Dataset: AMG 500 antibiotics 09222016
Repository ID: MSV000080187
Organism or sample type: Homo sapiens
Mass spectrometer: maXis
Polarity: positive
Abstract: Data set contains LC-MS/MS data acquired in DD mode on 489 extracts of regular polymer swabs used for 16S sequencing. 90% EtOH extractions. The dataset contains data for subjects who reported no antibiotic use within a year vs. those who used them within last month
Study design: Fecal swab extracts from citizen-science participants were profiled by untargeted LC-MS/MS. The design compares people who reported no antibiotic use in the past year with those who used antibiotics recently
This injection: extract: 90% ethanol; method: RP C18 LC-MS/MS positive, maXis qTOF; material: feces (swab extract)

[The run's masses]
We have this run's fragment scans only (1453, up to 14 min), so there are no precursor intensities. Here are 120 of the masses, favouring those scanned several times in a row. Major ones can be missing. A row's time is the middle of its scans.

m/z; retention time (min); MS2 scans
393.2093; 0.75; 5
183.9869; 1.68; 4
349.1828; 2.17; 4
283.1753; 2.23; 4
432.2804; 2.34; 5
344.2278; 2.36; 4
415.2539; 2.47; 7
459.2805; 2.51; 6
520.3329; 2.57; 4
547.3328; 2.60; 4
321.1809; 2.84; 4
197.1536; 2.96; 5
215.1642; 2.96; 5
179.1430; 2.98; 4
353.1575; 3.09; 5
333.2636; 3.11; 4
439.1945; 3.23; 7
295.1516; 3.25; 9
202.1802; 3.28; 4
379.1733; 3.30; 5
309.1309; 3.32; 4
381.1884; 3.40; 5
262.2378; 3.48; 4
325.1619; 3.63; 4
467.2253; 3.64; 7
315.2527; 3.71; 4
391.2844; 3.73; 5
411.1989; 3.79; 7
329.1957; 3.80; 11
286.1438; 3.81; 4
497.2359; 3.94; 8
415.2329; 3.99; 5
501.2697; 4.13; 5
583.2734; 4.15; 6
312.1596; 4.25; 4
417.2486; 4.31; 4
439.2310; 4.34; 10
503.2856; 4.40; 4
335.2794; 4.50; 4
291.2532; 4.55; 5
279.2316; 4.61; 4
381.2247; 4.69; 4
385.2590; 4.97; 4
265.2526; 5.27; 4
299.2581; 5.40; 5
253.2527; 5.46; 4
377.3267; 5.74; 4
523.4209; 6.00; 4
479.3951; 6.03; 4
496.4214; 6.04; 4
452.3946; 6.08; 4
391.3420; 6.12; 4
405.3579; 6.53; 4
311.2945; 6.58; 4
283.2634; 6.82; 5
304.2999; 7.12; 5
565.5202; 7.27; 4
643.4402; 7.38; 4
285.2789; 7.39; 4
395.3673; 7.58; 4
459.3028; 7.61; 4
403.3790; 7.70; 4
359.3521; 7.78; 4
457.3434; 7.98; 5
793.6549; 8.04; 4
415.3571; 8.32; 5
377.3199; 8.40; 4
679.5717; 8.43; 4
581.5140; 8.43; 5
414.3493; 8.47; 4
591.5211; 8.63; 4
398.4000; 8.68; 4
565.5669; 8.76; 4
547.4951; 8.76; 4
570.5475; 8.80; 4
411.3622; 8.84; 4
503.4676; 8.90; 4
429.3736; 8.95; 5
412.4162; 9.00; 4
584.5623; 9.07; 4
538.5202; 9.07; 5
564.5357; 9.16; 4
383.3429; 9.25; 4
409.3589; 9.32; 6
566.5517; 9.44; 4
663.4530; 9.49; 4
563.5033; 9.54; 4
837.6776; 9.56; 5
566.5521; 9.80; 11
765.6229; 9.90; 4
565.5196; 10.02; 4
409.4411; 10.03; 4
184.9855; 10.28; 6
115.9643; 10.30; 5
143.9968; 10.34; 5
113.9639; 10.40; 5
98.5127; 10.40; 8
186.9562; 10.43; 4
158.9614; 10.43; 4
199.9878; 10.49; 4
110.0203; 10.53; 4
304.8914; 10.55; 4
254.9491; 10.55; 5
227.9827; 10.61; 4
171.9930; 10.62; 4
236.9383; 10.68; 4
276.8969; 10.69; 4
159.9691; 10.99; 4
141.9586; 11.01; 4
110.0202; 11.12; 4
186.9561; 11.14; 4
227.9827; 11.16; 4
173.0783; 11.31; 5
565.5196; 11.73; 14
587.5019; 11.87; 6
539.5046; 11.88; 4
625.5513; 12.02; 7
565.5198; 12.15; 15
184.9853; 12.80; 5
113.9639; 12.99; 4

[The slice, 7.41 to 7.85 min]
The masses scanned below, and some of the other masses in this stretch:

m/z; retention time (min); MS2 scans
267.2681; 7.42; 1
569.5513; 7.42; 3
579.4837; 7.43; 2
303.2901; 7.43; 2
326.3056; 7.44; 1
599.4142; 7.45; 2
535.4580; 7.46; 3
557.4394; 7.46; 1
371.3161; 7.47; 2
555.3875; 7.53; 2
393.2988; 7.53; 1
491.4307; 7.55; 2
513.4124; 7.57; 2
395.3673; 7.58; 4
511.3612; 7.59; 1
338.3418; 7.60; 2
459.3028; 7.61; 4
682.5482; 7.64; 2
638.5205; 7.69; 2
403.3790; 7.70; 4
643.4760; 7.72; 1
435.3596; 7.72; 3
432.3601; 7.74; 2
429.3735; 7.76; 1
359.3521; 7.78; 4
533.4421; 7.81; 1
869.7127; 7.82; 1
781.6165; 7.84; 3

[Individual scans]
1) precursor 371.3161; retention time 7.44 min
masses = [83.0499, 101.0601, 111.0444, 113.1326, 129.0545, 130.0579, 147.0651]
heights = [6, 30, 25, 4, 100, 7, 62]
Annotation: Tentative: Di(2-ethylhexyl) adipate (C22H42O4, [M+H]+), CCCCC(CC)COC(=O)CCCCC(=O)OCC(CC)CCCC, or a close isomer. Compound class: Lipids and lipid-like molecules / Fatty Acyls.
Peak assignments:
  147.0651 C6H11O4+
  129.0545 C6H9O3+
  111.0444 C6H7O2+
  101.0601 C5H9O2+

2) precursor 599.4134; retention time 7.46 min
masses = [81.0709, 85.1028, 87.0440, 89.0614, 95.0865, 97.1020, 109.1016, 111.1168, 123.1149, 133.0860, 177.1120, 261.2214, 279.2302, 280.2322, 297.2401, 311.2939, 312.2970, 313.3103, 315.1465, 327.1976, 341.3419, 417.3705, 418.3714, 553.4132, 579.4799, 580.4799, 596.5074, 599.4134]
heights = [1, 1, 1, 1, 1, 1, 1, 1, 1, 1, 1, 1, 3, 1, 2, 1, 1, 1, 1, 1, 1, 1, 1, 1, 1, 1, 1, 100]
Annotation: Best ion formula, uncertain: C33H59O9+. A better scan would help confirm this.

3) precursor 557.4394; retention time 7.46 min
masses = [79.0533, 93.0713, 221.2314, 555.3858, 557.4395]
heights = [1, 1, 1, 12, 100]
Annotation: Best ion formula, uncertain: C30H62NaO7+. This ion alone may not settle the call.

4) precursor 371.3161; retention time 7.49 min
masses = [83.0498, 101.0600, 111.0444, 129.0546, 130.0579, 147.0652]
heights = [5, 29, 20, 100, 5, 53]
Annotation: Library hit: Di(2-ethylhexyl) adipate; C22H42O4; [M+H]+; CCCCC(CC)COC(=O)CCCCC(=O)OCC(CC)CCCC.
Peak assignments:
  147.0652 C6H11O4+
  129.0546 C6H9O3+
  111.0444 C6H7O2+
  101.0600 C5H9O2+

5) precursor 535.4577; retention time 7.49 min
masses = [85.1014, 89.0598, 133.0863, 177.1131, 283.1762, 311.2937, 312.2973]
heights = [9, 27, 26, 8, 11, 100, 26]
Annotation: Best ion formula, uncertain: C30H63O7+. A better scan would help confirm this. Some main peaks are unassigned, so the spectrum may be mixed.

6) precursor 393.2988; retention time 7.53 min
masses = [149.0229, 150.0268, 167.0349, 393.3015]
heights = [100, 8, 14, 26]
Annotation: Comes out with scan 4, and the two masses fit one molecule, C22H42O4, as [M+H]+ there and [M+Na]+ here. The ion is then C22H42NaO4+.

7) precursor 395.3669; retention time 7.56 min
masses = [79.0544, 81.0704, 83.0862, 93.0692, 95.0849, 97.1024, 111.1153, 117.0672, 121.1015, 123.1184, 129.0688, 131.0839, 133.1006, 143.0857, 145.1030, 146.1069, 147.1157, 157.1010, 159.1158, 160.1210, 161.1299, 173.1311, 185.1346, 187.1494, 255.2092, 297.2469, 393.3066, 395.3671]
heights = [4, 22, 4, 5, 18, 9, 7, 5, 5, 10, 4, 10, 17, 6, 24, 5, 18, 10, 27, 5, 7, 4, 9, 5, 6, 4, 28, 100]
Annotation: Best ion formula, uncertain: C29H47+.

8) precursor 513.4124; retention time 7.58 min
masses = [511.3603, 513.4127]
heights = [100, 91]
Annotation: The ion is C28H58NaO6+. This ion alone may not settle the call.

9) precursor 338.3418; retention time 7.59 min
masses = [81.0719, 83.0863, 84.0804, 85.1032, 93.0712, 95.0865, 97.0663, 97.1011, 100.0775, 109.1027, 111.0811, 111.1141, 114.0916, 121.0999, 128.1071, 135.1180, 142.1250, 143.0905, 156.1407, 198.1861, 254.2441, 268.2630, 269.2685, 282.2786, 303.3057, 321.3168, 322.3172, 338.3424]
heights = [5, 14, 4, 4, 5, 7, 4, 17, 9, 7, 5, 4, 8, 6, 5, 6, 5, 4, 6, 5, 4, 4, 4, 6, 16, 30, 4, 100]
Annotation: C22H44NO+; most likely C22H43NO as [M+H]+. No structure assigned. (p = 0.95). Class: Fatty Acyls.
Peak assignments:
  338.3424 C22H44NO+ precursor
  321.3168 C22H41O+
  303.3057 C22H39+
  282.2786 C18H36NO+
  268.2630 C17H34NO+
  198.1861 C12H24NO+
  128.1071 C7H14NO+
  114.0916 C6H12NO+
  111.0811 C7H11O+
  97.1011 C7H13+
  95.0865 C7H11+
  84.0804 C5H10N+
  83.0863 C6H11+

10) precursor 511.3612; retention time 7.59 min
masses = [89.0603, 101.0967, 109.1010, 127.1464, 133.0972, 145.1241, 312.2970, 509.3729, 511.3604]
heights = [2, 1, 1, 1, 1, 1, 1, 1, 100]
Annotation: Fragments with one fitting formula: 133.0972 C5H13N2O2+, 109.1010 C8H13+, 101.0967 C6H13O+, 89.0603 C4H9O2+. Possible markers: 89.0603 (polyethylene glycol unit). Formula: undetermined. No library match.

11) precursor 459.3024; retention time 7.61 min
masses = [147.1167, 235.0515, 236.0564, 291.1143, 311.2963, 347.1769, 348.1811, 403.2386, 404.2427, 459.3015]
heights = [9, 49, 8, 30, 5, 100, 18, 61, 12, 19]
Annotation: C28H44O3P+; most likely C28H43O3P as [M+H]+. No structure assigned. (p = 0.89). Class: Benzene and substituted derivatives.
Peak assignments:
  459.3015 C28H44O3P+ precursor
  403.2386 C24H36O3P+
  347.1769 C20H28O3P+
  291.1143 C16H20O3P+
  235.0515 C12H12O3P+
  147.1167 C11H15+
Structure candidates for C28H43O3P [M+H]+, most likely first:
  bis(2,4-ditert-butylphenyl) hydrogen phosphite, CC(C)(C)c1ccc(OP(O)Oc2ccc(C(C)(C)C)cc2C(C)(C)C)c(C(C)(C)C)c1, p=0.49
  bis(3,5-ditert-butylphenyl) hydrogen phosphite, CC(C)(C)c1cc(OP(O)Oc2cc(C(C)(C)C)cc(C(C)(C)C)c2)cc(C(C)(C)C)c1, p=0.03
  bis(3,4-ditert-butylphenyl) hydrogen phosphite, CC(C)(C)c1ccc(OP(O)Oc2ccc(C(C)(C)C)c(C(C)(C)C)c2)cc1C(C)(C)C, p=0.03
  not listed, p=0.45

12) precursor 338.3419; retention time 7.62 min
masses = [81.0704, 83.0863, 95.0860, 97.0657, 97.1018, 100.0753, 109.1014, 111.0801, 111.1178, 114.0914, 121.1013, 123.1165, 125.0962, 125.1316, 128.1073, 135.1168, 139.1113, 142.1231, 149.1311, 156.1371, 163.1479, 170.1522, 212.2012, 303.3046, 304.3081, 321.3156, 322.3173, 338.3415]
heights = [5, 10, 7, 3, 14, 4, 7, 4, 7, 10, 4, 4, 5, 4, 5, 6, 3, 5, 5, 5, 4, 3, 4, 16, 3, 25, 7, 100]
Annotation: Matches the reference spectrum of FA 22:1 amide: C22H43NO, ion [M+H]+. Class: fatty acid amide.
Peak assignments:
  338.3415 C22H44NO+ precursor
  321.3156 C22H41O+
  303.3046 C22H39+
  212.2012 C13H26NO+
  163.1479 C12H19+
  142.1231 C8H16NO+
  139.1113 C9H15O+
  135.1168 C10H15+
  128.1073 C7H14NO+
  125.0962 C8H13O+
  123.1165 C9H15+
  121.1013 C9H13+
  114.0914 C6H12NO+
  111.1178 C8H15+
  111.0801 C7H11O+
  109.1014 C8H13+
  100.0753 C5H10NO+
  97.1018 C7H13+
  97.0657 C6H9O+
  95.0860 C7H11+
  83.0863 C6H11+
  81.0704 C6H9+

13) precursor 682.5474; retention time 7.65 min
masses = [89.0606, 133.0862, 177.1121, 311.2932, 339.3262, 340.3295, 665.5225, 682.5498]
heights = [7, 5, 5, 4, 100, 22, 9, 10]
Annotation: C36H76NO10+; most likely C36H72O10 as [M+NH4]+. No structure assigned. (p = 0.86).
Peak assignments:
  682.5498 C36H76NO10+ precursor
  665.5225 C36H73O10+
  339.3262 C22H43O2+
Structure candidates for C36H72O10 [M+NH4]+, most likely first:
  CCCCCCCCCCCCCCCCCCCC(=O)OCCOCCOCCOCCOCCOCCOCCOCCO (in silico), p=0.18
  CCCCCCCCC=CCCCCCCCCOCCOCCOCCOCCOCCOCCOCCOCCOCCO, p=0.05
  not listed, p=0.77

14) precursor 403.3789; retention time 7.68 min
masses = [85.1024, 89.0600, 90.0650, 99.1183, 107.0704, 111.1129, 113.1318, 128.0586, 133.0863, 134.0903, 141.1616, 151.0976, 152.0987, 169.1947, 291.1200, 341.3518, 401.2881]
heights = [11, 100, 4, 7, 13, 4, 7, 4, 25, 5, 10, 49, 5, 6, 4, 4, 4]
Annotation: C24H51O4+; most likely C24H50O4 as [M+H]+. No structure assigned. A better scan would help confirm this. (p = 0.81).
Peak assignments:
  169.1947 C12H25+
  151.0976 C6H15O4+
  113.1318 C8H17+
  107.0704 C4H11O3+
Structure candidates for C24H50O4 [M+H]+, most likely first:
  2-[2-(2-octadecoxyethoxy)ethoxy]ethanol, CCCCCCCCCCCCCCCCCCOCCOCCOCCO, p=0.31
  not listed, p=0.69

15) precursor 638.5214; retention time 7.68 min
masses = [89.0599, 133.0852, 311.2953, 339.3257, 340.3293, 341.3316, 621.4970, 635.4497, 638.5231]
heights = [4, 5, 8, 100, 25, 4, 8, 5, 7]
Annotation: C34H72NO9+; most likely C34H68O9 as [M+NH4]+. No structure assigned. (p = 0.95).
Peak assignments:
  638.5231 C34H72NO9+ precursor
  339.3257 C22H43O2+
  311.2953 C20H39O2+
Structure candidates for C34H68O9 [M+NH4]+, most likely first:
  CCCCCCCCCCCCCCCCCCCC(=O)OCCOCCOCCOCCOCCOCCOCCO (in silico), p=0.18
  CCCCCCCCC=CCCCCCCCCOCCOCCOCCOCCOCCOCCOCCOCCO, p=0.07
  not listed, p=0.75

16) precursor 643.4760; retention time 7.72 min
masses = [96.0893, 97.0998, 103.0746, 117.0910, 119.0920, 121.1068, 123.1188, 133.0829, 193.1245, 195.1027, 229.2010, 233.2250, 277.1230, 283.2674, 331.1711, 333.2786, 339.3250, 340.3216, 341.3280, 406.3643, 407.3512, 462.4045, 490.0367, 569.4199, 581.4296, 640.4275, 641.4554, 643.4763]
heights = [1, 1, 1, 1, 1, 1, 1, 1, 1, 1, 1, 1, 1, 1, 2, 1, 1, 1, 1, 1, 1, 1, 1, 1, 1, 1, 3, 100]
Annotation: Comes out with scan 15, and together they fit one molecule, C34H68O9, as [M+NH4]+ there and [M+Na]+ here. So this ion is probably C34H68NaO9+.

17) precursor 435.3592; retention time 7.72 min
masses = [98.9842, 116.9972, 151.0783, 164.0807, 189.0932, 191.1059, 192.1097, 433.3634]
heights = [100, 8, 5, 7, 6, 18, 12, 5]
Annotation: Tentatively Tris(2-ethylhexyl)phosphate, CCCCC(CC)COP(=O)(OCC(CC)CCCC)OCC(CC)CCCC (C24H51O4P, [M+H]+). (p = 0.62). Class: Organic phosphoric acids and derivatives. A better scan would help confirm this.
Peak assignments:
  98.9842 H4O4P+
Structure candidates for C24H51O4P [M+H]+, most likely first:
  Tris(2-ethylhexyl)phosphate, CCCCC(CC)COP(=O)(OCC(CC)CCCC)OCC(CC)CCCC, p=0.62
  dodecyl dihexyl phosphate, CCCCCCCCCCCCOP(=O)(OCCCCCC)OCCCCCC, p=0.07
  trioctyl phosphate, CCCCCCCCOP(=O)(OCCCCCCCC)OCCCCCCCC, p=0.05
  didodecyl hydrogen phosphate, CCCCCCCCCCCCOP(=O)(O)OCCCCCCCCCCCC, p=0.03
  not listed, p=0.23

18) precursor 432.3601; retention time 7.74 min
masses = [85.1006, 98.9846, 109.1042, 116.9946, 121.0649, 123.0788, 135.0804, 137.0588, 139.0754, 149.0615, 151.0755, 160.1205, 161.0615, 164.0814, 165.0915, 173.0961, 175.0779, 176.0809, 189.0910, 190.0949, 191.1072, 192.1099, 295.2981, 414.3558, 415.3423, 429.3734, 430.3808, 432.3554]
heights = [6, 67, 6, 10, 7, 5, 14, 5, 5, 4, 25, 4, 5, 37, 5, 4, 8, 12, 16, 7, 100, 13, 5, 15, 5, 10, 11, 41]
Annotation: Fragments with one fitting formula: 135.0804 C9H11O+, 121.0649 C8H9O+, 85.1006 C6H13+. Formula: undetermined. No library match.

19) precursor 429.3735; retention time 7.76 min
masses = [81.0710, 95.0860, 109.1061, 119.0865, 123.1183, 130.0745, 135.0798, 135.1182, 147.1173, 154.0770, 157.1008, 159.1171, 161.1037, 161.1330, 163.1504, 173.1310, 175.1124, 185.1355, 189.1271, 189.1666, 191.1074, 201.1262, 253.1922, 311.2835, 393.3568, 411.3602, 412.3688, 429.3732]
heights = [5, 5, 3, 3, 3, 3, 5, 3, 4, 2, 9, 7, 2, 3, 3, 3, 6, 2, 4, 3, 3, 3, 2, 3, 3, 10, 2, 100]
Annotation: The ion is C29H49O2+.

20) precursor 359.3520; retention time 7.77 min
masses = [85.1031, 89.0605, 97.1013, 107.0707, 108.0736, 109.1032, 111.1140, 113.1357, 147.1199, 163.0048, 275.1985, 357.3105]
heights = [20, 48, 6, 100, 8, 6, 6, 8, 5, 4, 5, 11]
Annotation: Fragments with one fitting formula: 107.0707 C4H11O3+, 97.1013 C7H13+, 89.0605 C4H9O2+. Possible markers: 89.0605 (polyethylene glycol unit). Tentative formulas, best first: C22H47O3+ 0.47. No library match.

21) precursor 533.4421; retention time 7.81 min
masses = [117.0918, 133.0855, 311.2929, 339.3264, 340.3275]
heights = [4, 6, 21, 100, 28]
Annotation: Tentative formulas, best first: C30H61O7+ 0.21. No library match.

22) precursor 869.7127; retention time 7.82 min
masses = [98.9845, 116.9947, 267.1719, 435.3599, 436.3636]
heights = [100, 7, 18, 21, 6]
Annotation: Tentatively Tris(2-ethylhexyl)phosphate, CCCCC(CC)COP(=O)(OCC(CC)CCCC)OCC(CC)CCCC (C24H51O4P, [2M+H]+). (p = 0.55). Class: Organic phosphoric acids and derivatives. This ion alone may not settle the call.
Peak assignments:
  435.3599 C24H52O4P+
  267.1719 C12H28O4P+
  98.9845 H4O4P+

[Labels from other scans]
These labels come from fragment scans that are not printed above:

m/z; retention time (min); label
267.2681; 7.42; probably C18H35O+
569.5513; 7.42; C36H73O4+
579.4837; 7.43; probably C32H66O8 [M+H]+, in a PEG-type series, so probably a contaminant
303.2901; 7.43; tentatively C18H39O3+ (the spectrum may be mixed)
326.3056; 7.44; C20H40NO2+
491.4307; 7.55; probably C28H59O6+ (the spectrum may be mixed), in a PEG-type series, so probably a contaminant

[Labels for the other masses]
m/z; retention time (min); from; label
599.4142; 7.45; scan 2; tentatively C33H59O9+
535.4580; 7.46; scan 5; tentatively C30H63O7+ (the spectrum may be mixed), in a PEG-type series, so probably a contaminant
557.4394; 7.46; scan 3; tentatively C30H62NaO7+
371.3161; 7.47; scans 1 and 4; putatively Di(2-ethylhexyl) adipate, C22H42O4 [M+H]+, usually a lab contaminant
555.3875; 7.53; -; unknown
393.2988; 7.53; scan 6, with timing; probably [M+Na]+ of the molecule that gives 371.3161 (putatively Di(2-ethylhexyl) adipate), usually a lab contaminant
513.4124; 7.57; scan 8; probably C28H58NaO6+
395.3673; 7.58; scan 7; tentatively C29H47+
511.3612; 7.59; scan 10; unknown
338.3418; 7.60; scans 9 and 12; putatively FA 22:1 amide, C22H43NO [M+H]+, usually a lab contaminant
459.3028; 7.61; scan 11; probably C28H43O3P [M+H]+
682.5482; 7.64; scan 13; probably C36H72O10 [M+NH4]+
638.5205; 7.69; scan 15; probably C34H68O9 [M+NH4]+
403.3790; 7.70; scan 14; probably C24H50O4 [M+H]+
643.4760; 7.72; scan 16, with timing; probably [M+Na]+ of the molecule that gives 638.5205 (C34H68O9)
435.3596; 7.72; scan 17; tentatively Tris(2-ethylhexyl)phosphate, C24H51O4P [M+H]+, usually a lab contaminant
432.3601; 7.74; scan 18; unknown
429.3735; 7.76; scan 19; probably C29H49O2+
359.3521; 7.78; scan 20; unknown
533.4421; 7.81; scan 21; unknown
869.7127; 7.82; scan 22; tentatively Tris(2-ethylhexyl)phosphate, C24H51O4P [2M+H]+, usually a lab contaminant
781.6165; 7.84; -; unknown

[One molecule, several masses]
- At 7.47 min, 2 masses probably come from one molecule, putatively Di(2-ethylhexyl) adipate (C22H42O4), usually a lab contaminant: 371.3161 [M+H]+ and 393.2988 [M+Na]+.
- At 7.69 min, 2 masses probably come from one molecule, C34H68O9: 638.5205 [M+NH4]+ and 643.4760 [M+Na]+.